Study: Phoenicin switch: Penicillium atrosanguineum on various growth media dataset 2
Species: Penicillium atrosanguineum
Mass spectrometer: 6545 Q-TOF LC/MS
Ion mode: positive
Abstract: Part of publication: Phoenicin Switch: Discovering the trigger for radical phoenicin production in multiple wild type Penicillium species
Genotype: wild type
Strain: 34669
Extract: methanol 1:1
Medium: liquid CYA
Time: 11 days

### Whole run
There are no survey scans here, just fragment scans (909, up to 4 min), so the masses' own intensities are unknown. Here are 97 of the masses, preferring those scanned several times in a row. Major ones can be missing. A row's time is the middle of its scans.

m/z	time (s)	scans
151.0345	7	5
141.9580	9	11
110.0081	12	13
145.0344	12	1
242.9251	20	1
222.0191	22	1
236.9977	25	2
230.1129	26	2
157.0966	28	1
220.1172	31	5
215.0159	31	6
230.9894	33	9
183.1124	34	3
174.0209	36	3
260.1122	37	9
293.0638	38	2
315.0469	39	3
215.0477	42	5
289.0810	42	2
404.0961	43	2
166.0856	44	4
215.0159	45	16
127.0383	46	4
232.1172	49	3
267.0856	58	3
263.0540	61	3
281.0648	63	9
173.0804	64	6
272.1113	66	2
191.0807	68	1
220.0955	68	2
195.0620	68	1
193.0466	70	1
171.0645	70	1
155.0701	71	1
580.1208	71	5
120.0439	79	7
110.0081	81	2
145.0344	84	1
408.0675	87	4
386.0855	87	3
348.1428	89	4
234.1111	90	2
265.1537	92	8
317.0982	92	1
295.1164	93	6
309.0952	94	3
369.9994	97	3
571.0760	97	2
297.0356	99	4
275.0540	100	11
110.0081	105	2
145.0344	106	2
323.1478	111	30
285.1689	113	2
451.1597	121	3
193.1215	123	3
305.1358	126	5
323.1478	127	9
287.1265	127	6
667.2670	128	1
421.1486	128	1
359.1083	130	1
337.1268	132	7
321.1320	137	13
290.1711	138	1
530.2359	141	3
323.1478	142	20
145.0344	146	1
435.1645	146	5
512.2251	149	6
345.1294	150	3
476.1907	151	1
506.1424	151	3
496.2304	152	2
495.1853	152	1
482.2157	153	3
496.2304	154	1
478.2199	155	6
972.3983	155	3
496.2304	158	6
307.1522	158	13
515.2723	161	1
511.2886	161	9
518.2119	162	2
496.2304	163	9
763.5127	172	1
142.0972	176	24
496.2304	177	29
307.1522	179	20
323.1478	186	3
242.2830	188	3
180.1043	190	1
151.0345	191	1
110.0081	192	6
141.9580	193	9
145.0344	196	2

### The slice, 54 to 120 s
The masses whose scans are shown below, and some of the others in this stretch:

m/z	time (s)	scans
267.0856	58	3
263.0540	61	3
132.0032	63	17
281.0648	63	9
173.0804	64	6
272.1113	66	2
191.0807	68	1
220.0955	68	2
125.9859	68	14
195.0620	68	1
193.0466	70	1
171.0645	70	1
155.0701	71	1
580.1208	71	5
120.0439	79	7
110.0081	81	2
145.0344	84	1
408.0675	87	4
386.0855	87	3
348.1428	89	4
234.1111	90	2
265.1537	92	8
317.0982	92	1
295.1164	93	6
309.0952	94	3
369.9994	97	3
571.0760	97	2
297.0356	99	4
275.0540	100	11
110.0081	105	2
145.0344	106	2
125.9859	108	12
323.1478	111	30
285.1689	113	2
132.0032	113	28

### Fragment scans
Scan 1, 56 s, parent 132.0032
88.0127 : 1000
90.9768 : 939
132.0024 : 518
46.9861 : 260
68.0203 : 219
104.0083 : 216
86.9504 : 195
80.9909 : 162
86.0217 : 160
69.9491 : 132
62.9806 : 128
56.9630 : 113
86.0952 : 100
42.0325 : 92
Likely inorganic or metal-containing ion. This scan alone may not settle the call. Estimated probability 0.78.

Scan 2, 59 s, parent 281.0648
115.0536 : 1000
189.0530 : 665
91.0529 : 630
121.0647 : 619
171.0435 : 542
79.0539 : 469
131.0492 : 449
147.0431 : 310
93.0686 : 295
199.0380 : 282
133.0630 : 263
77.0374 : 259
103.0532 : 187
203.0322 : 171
Ion C13H13O7+, likely [M+H]+ of C13H12O7; structure open. Estimated probability 0.87.
Annotated peaks:
  77.0374 C6H5+
  79.0539 C6H7+
  91.0529 C7H7+
  93.0686 C7H9+
  103.0532 C8H7+
  115.0536 C9H7+
  121.0647 C8H9O+
  131.0492 C9H7O+
  133.0630 C9H9O+
  147.0431 C9H7O2+
  171.0435 C11H7O2+
  189.0530 C11H9O3+ loss of C2H4O4
  199.0380 C12H7O3+
  203.0322 C11H7O4+ loss of C2H6O3

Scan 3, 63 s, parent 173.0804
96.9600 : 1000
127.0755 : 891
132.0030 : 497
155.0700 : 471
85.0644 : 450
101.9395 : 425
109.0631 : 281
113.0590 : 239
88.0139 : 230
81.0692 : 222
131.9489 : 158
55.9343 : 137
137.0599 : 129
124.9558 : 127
Ion C8H13O4+, likely [M+H]+ of C8H12O4; structure open. Estimated probability 0.92.
Annotated peaks:
  81.0692 C6H9+ loss of C2H4O4
  85.0644 C5H9O+ loss of C3H4O3
  109.0631 C7H9O+ loss of CH2O2 + H2O
  113.0590 C6H9O2+ loss of C2H4O2
  127.0755 C7H11O2+ loss of CH2O2
  137.0599 C8H9O2+ loss of 2 H2O
  155.0700 C8H11O3+ loss of H2O

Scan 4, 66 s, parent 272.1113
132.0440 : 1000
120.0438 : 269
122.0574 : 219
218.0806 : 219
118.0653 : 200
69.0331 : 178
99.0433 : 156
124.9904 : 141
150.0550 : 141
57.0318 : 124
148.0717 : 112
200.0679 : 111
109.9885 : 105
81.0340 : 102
[M+H]+ of C12H17NO6, probably O=C(O)c1ccccc1NCC(O)C(O)C(O)CO. Estimated probability 0.70. Likely class: Benzene and substituted derivatives.
Annotated peaks:
  57.0318 C3H5O+
  69.0331 C4H5O+
  81.0340 C5H5O+
  99.0433 C5H7O2+
  109.9885 C4NO3+
  118.0653 C8H8N+
  120.0438 C7H6NO+
  132.0440 C8H6NO+
  150.0550 C8H8NO2+ (*CNc1ccccc1C(=O)O)
  218.0806 C12H12NO3+ loss of 3 H2O
Possible structures for C12H17NO6 [M+H]+ (probability):
  O=C(O)c1ccccc1NCC(O)C(O)C(O)CO 0.70
  something else 0.30

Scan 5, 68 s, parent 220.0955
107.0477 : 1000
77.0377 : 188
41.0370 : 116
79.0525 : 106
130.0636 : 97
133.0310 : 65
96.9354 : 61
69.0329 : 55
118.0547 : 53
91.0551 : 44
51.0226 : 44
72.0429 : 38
Best ion formula, uncertain: C12H14NO3+. This scan alone may not settle the call. Estimated probability 0.71.
Annotated peaks:
  41.0370 C3H5+
  51.0226 C4H3+
  69.0329 C4H5O+
  77.0377 C6H5+
  79.0525 C6H7+
  91.0551 C7H7+
  107.0477 C7H7O+
  130.0636 C9H8N+ loss of C3H6O3

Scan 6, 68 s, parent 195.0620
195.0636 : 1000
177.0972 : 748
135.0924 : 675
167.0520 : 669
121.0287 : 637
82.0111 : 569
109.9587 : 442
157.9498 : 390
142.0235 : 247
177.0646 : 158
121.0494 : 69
Appears at about the same time as scan 3, and together they fit one molecule, C8H12O4, as [M+H]+ there and [M+Na]+ here. The ion is then C8H12NaO4+.

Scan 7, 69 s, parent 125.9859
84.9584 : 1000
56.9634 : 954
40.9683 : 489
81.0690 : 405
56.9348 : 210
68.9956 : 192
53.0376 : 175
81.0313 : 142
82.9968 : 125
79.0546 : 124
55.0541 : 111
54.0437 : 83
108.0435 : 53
Likely inorganic or metal-containing ion. Estimated probability 0.80.

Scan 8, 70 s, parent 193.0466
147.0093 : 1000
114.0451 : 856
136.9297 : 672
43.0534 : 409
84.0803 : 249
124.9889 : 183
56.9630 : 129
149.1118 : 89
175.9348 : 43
Fragments with one fitting formula: 43.0534 C3H7+.

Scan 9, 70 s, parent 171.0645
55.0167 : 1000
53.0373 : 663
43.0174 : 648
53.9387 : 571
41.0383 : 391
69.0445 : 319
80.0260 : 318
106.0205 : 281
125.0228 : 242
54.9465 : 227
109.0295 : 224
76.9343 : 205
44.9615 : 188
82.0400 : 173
Ion C8H11O4+, likely [M+H]+ of C8H10O4; structure open. Estimated probability 0.86.
Annotated peaks:
  41.0383 C3H5+
  43.0174 C2H3O+
  53.0373 C4H5+
  55.0167 C3H3O+
  109.0295 C6H5O2+ loss of C2H6O2
  125.0228 C6H5O3+ loss of C2H6O
Possible structures for C8H10O4 [M+H]+ (probability):
  poly(ethylene glycol diacrylate), C=CC(=O)OCCOC(=O)C=C 0.22
  something else 0.78

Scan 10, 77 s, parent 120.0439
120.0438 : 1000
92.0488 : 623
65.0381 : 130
[M+H-H2O]+ of C7H7NO2, probably 2-Aminobenzoic acid, Nc1ccccc1C(=O)O. Estimated probability 0.78.
Annotated peaks:
  65.0381 C5H5+ loss of C2HNO
  92.0488 C6H6N+ loss of CO
  120.0438 precursor
Possible structures for C7H7NO2 [M+H-H2O]+ (probability):
  2-Aminobenzoic acid, Nc1ccccc1C(=O)O 0.78
  something else 0.22

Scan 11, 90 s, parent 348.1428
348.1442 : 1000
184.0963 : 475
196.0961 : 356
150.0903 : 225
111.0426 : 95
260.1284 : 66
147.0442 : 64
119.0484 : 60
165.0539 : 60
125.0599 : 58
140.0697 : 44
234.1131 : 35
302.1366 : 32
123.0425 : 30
Ion C18H22NO6+, likely [M+H]+ of C18H21NO6; structure open. Estimated probability 0.93. Likely class: Carboxylic acids and derivatives.
Annotated peaks:
  111.0426 C6H7O2+
  119.0484 C8H7O+
  123.0425 C7H7O2+
  125.0599 C7H9O2+
  140.0697 C7H10NO2+
  147.0442 C9H7O2+
  150.0903 C9H12NO+
  165.0539 C9H9O3+
  184.0963 C9H14NO3+
  196.0961 C10H14NO3+
  234.1131 C13H16NO3+
  260.1284 C15H18NO3+ loss of C3H4O3
  302.1366 C17H20NO4+ loss of CH2O2
  348.1442 precursor

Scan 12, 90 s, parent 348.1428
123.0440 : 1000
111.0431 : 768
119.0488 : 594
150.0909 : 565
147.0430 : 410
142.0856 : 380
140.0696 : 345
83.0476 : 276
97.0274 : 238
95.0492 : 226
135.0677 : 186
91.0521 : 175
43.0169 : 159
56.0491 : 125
Ion C18H22NO6+, likely [M+H]+ of C18H21NO6; structure open. Estimated probability 0.93.
Annotated peaks:
  43.0169 C2H3O+
  56.0491 C3H6N+
  83.0476 C5H7O+
  91.0521 C7H7+
  95.0492 C6H7O+
  97.0274 C5H5O2+
  111.0431 C6H7O2+
  119.0488 C8H7O+
  123.0440 C7H7O2+
  140.0696 C7H10NO2+
  142.0856 C7H12NO2+
  147.0430 C9H7O2+
  150.0909 C9H12NO+

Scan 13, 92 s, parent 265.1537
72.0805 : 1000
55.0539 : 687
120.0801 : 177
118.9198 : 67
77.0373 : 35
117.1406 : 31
Putatively Valylphenylalanine (C14H20N2O3, [M+H]+): CC(C)C(N)C(=O)NC(Cc1ccccc1)C(=O)O Stereochemistry is not determined.
Annotated peaks:
  55.0539 C4H7+
  72.0805 C4H10N+ valine immonium
  120.0801 C8H10N+ phenylalanine immonium

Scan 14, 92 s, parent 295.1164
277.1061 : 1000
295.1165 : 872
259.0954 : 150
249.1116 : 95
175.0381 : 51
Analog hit: Citrinin | CC1=c2c(C)c(O)c(C(=O)O)c(O)c2=COC1C | [M+H]+ | delta +44.0262 | +C2H4O. So [M+H]+ of C15H18O6. The scaffold is a hypothesis.
Annotated peaks:
  175.0381 C10H7O3+
  249.1116 C14H17O4+ loss of CH2O2
  259.0954 C15H15O4+ loss of 2 H2O
  277.1061 C15H17O5+ loss of H2O
  295.1165 precursor

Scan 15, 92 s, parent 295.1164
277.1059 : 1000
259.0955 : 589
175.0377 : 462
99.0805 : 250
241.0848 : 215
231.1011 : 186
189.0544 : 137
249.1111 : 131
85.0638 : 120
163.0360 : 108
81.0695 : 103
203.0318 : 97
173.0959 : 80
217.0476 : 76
Ion C15H19O6+, likely [M+H]+ of C15H18O6; structure open. Estimated probability 0.96.
Annotated peaks:
  81.0695 C6H9+
  85.0638 C5H9O+
  99.0805 C6H11O+
  173.0959 C12H13O+
  175.0377 C10H7O3+
  189.0544 C11H9O3+
  217.0476 C12H9O4+
  231.1011 C14H15O3+ loss of CH2O2 + H2O
  241.0848 C15H13O3+ loss of 3 H2O
  249.1111 C14H17O4+ loss of CH2O2
  259.0955 C15H15O4+ loss of 2 H2O
  277.1059 C15H17O5+ loss of H2O

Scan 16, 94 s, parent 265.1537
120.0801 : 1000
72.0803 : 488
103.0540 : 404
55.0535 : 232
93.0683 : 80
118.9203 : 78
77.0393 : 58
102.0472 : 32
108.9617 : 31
C14H20N2O3, [M+H]+: Valylphenylalanine or an isomer (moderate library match). CC(C)C(N)C(=O)NC(Cc1ccccc1)C(=O)O. Class: Carboxylic acids and derivatives.
Annotated peaks:
  55.0535 C4H7+
  72.0803 C4H10N+
  77.0393 C6H5+
  93.0683 C7H9+
  103.0540 C8H7+
  120.0801 C8H10N+

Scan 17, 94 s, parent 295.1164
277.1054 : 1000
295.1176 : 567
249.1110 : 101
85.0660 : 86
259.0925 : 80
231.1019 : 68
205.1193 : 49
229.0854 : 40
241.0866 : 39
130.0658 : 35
Ion C15H19O6+, likely [M+H]+ of C15H18O6; structure open. Estimated probability 0.73.
Annotated peaks:
  85.0660 C5H9O+
  205.1193 C13H17O2+ loss of C2H2O4
  231.1019 C14H15O3+ loss of CH2O2 + H2O
  249.1110 C14H17O4+ loss of CH2O2
  277.1054 C15H17O5+ loss of H2O
  295.1176 precursor

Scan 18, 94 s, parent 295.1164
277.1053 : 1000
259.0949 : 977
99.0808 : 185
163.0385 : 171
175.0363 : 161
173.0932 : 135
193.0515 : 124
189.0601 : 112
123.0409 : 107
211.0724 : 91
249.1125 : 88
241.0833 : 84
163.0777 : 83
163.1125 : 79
Ion C15H19O6+, likely [M+H]+ of C15H18O6; structure open. Estimated probability 0.93.
Annotated peaks:
  99.0808 C6H11O+
  163.0385 C9H7O3+
  163.1125 C11H15O+
  211.0724 C14H11O2+
  241.0833 C15H13O3+ loss of 3 H2O
  249.1125 C14H17O4+ loss of CH2O2
  259.0949 C15H15O4+ loss of 2 H2O
  277.1053 C15H17O5+ loss of H2O

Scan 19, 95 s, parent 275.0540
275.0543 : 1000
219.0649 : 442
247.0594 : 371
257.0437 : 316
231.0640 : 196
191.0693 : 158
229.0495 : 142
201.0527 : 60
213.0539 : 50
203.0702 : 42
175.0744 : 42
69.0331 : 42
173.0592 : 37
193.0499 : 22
Ion C14H11O6+, likely [M+H]+ of C14H10O6; structure open. Estimated probability 0.71.
Annotated peaks:
  69.0331 C4H5O+
  173.0592 C11H9O2+
  175.0744 C11H11O2+ loss of C3O4
  191.0693 C11H11O3+ loss of C3O3
  193.0499 C10H9O4+ loss of C4H2O2
  201.0527 C12H9O3+ loss of C2H2O3
  203.0702 C12H11O3+ loss of C2O3
  213.0539 C13H9O3+ loss of CH2O3
  219.0649 C12H11O4+ loss of C2O2
  229.0495 C13H9O4+ loss of CH2O2
  231.0640 C13H11O4+ loss of CO2
  247.0594 C13H11O5+ loss of CO
  257.0437 C14H9O5+ loss of H2O
  275.0543 precursor
Possible structures for C14H10O6 [M+H]+ (probability):
  3,4,8,9-tetrahydroxy-1-methylbenzo[c]chromen-6-one, Cc1cc(O)c(O)c2oc(=O)c3cc(O)c(O)cc3c12 0.06
  3,4,9,10-tetrahydroxy-8-methylbenzo[c]chromen-6-one, Cc1cc2c(=O)oc3c(O)c(O)ccc3c2c(O)c1O 0.04
  1,2,3-trihydroxy-6-methoxyxanthen-9-one, COc1ccc2c(=O)c3c(O)c(O)c(O)cc3oc2c1 0.04
  something else 0.86

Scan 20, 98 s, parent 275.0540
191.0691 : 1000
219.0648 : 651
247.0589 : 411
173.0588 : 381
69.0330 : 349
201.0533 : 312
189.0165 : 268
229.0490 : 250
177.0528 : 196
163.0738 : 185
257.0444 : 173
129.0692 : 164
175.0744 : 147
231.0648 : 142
Likely metal adduct ion. Estimated probability 0.63.

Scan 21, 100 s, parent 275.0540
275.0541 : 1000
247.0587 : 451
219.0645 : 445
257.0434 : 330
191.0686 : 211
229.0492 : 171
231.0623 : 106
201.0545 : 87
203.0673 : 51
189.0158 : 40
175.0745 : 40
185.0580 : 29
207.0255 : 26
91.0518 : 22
Ion C14H11O6+, likely [M+H]+ of C14H10O6; structure open. Estimated probability 0.71.
Annotated peaks:
  175.0745 C11H11O2+ loss of C3O4
  185.0580 C12H9O2+ loss of C2H2O4
  191.0686 C11H11O3+ loss of C3O3
  201.0545 C12H9O3+ loss of C2H2O3
  203.0673 C12H11O3+ loss of C2O3
  219.0645 C12H11O4+ loss of C2O2
  229.0492 C13H9O4+ loss of CH2O2
  231.0623 C13H11O4+ loss of CO2
  247.0587 C13H11O5+ loss of CO
  257.0434 C14H9O5+ loss of H2O
  275.0541 precursor
Possible structures for C14H10O6 [M+H]+ (probability):
  3,4,8,9-tetrahydroxy-1-methylbenzo[c]chromen-6-one, Cc1cc(O)c(O)c2oc(=O)c3cc(O)c(O)cc3c12 0.06
  3,4,9,10-tetrahydroxy-8-methylbenzo[c]chromen-6-one, Cc1cc2c(=O)oc3c(O)c(O)ccc3c2c(O)c1O 0.04
  1,2,3-trihydroxy-6-methoxyxanthen-9-one, COc1ccc2c(=O)c3c(O)c(O)c(O)cc3oc2c1 0.04
  something else 0.86

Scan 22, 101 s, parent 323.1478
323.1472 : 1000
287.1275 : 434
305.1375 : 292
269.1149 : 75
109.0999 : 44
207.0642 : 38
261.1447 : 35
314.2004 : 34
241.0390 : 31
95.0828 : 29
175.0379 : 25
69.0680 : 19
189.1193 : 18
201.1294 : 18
Ion C17H23O6+, likely [M+H]+ of C17H22O6; structure open. Estimated probability 0.85.
Annotated peaks:
  69.0680 C5H9+
  109.0999 C8H13+
  175.0379 C10H7O3+
  207.0642 C11H11O4+
  261.1447 C16H21O3+ loss of CH2O3
  269.1149 C17H17O3+ loss of 3 H2O
  287.1275 C17H19O4+ loss of 2 H2O
  305.1375 C17H21O5+ loss of H2O
  323.1472 precursor

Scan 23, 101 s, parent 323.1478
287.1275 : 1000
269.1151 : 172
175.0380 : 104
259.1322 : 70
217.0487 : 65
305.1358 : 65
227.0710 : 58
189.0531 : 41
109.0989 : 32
Ion C17H23O6+, likely [M+H]+ of C17H22O6; structure open. Estimated probability 0.90.
Annotated peaks:
  175.0380 C10H7O3+
  189.0531 C11H9O3+
  227.0710 C14H11O3+
  259.1322 C16H19O3+ loss of CH2O2 + H2O
  269.1151 C17H17O3+ loss of 3 H2O
  287.1275 C17H19O4+ loss of 2 H2O
  305.1358 C17H21O5+ loss of H2O

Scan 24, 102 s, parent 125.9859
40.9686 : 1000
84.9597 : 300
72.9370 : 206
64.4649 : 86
Likely inorganic or metal-containing ion. This scan alone may not settle the call. Estimated probability 0.78.

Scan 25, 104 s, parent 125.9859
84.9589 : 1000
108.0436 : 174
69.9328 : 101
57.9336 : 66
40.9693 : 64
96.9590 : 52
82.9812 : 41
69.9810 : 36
Likely inorganic or metal-containing ion. This scan alone may not settle the call. Estimated probability 0.78.

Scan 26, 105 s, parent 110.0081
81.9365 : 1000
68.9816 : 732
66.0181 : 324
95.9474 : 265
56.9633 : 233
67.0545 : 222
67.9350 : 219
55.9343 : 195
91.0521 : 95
Likely inorganic or metal-containing ion. Estimated probability 0.80.

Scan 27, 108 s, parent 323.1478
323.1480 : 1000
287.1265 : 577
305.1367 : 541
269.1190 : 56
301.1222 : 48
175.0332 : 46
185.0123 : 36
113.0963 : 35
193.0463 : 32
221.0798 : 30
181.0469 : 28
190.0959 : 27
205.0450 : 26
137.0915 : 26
Ion C17H23O6+, likely [M+H]+ of C17H22O6; structure open. Estimated probability 0.85.
Annotated peaks:
  113.0963 C7H13O+
  181.0469 C9H9O4+
  221.0798 C12H13O4+
  269.1190 C17H17O3+ loss of 3 H2O
  287.1265 C17H19O4+ loss of 2 H2O
  305.1367 C17H21O5+ loss of H2O
  323.1480 precursor

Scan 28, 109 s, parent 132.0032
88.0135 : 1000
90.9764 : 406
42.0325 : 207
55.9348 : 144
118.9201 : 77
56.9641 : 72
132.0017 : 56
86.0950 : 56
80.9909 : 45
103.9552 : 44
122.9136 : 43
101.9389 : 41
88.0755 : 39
Likely inorganic or metal-containing ion. This scan alone may not settle the call. Estimated probability 0.78.

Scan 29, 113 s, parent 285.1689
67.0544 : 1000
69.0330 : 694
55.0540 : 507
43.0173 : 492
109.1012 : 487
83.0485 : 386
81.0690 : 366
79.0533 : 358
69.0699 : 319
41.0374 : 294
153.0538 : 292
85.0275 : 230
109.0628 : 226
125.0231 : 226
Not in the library, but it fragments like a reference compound (Cc1c(O)cc(CC(O)C(C)C(O)C(C)C)oc1=O) offset by +14.0157 = +CH2. That gives C15H24O5 ([M+H]+). Suggests one more CH2 (methylated form or homolog). The formula is firmer than the structure.
Annotated peaks:
  41.0374 C3H5+
  43.0173 C2H3O+
  55.0540 C4H7+
  67.0544 C5H7+
  69.0330 C4H5O+
  69.0699 C5H9+
  79.0533 C6H7+
  81.0690 C6H9+
  83.0485 C5H7O+
  85.0275 C4H5O2+
  109.0628 C7H9O+
  109.1012 C8H13+
  125.0231 C6H5O3+
  153.0538 C8H9O3+

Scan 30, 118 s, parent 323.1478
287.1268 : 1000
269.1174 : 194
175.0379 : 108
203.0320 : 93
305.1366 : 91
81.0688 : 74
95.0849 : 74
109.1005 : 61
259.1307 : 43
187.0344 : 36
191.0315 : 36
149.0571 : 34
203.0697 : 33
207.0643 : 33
Ion C17H23O6+, likely [M+H]+ of C17H22O6; structure open. Estimated probability 0.91.
Annotated peaks:
  81.0688 C6H9+
  95.0849 C7H11+
  109.1005 C8H13+
  175.0379 C10H7O3+
  259.1307 C16H19O3+ loss of CH2O2 + H2O
  269.1174 C17H17O3+ loss of 3 H2O
  287.1268 C17H19O4+ loss of 2 H2O
  305.1366 C17H21O5+ loss of H2O

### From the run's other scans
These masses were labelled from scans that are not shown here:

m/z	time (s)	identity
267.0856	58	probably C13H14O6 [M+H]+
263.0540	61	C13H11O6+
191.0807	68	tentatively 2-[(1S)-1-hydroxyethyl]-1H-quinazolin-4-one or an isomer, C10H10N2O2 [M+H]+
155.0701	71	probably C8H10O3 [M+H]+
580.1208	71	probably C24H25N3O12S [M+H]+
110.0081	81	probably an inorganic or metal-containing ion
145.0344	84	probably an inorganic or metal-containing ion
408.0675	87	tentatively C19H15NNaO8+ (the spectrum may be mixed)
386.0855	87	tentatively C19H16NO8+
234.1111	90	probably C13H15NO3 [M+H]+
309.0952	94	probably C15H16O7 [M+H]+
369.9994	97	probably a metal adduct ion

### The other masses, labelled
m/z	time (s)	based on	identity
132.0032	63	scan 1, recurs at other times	probably an inorganic or metal-containing ion (perhaps background, or a peak's tail)
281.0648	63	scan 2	probably C13H12O7 [M+H]+
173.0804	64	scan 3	probably C8H12O4 [M+H]+
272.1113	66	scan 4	likely O=C(O)c1ccccc1NCC(O)C(O)C(O)CO, C12H17NO6 [M+H]+
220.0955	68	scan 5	tentatively C12H14NO3+
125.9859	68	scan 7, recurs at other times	probably an inorganic or metal-containing ion (perhaps background, or a peak's tail)
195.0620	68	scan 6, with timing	probably [M+Na]+ of the molecule that gives 173.0804 (C8H12O4)
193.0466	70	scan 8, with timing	probably [M+Na]+ of the molecule that gives 171.0645 (C8H10O4)
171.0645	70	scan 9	probably C8H10O4 [M+H]+
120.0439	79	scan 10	likely 2-Aminobenzoic acid, C7H7NO2 [M+H-H2O]+
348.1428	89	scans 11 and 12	probably C18H21NO6 [M+H]+
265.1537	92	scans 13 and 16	putatively Valylphenylalanine, C14H20N2O3 [M+H]+
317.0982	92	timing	probably [M+Na]+ of the molecule that gives 295.1164 (C15H18O6)
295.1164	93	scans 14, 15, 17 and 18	probably C15H18O6 [M+H]+
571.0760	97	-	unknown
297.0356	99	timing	probably [M+Na]+ of the molecule that gives 275.0540 (C14H10O6)
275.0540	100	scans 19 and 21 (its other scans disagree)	probably C14H10O6 [M+H]+
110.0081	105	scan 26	probably an inorganic or metal-containing ion
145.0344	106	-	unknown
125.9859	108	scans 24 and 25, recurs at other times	probably an inorganic or metal-containing ion (perhaps background, or a peak's tail)
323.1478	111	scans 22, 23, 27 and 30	probably C17H22O6 [M+H]+
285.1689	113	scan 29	probably C15H24O5 [M+H]+
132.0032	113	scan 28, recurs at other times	probably an inorganic or metal-containing ion (perhaps background, or a peak's tail)

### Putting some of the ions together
- At 64 s, 2 masses probably come from one molecule, C8H12O4: 173.0804 [M+H]+ and 195.0620 [M+Na]+.
- At 70 s, 2 masses probably come from one molecule, C8H10O4: 171.0645 [M+H]+ and 193.0466 [M+Na]+.
- At 93 s, 2 masses probably come from one molecule, C15H18O6: 295.1164 [M+H]+ and 317.0982 [M+Na]+.
- At 100 s, 2 masses probably come from one molecule, C14H10O6: 275.0540 [M+H]+ and 297.0356 [M+Na]+.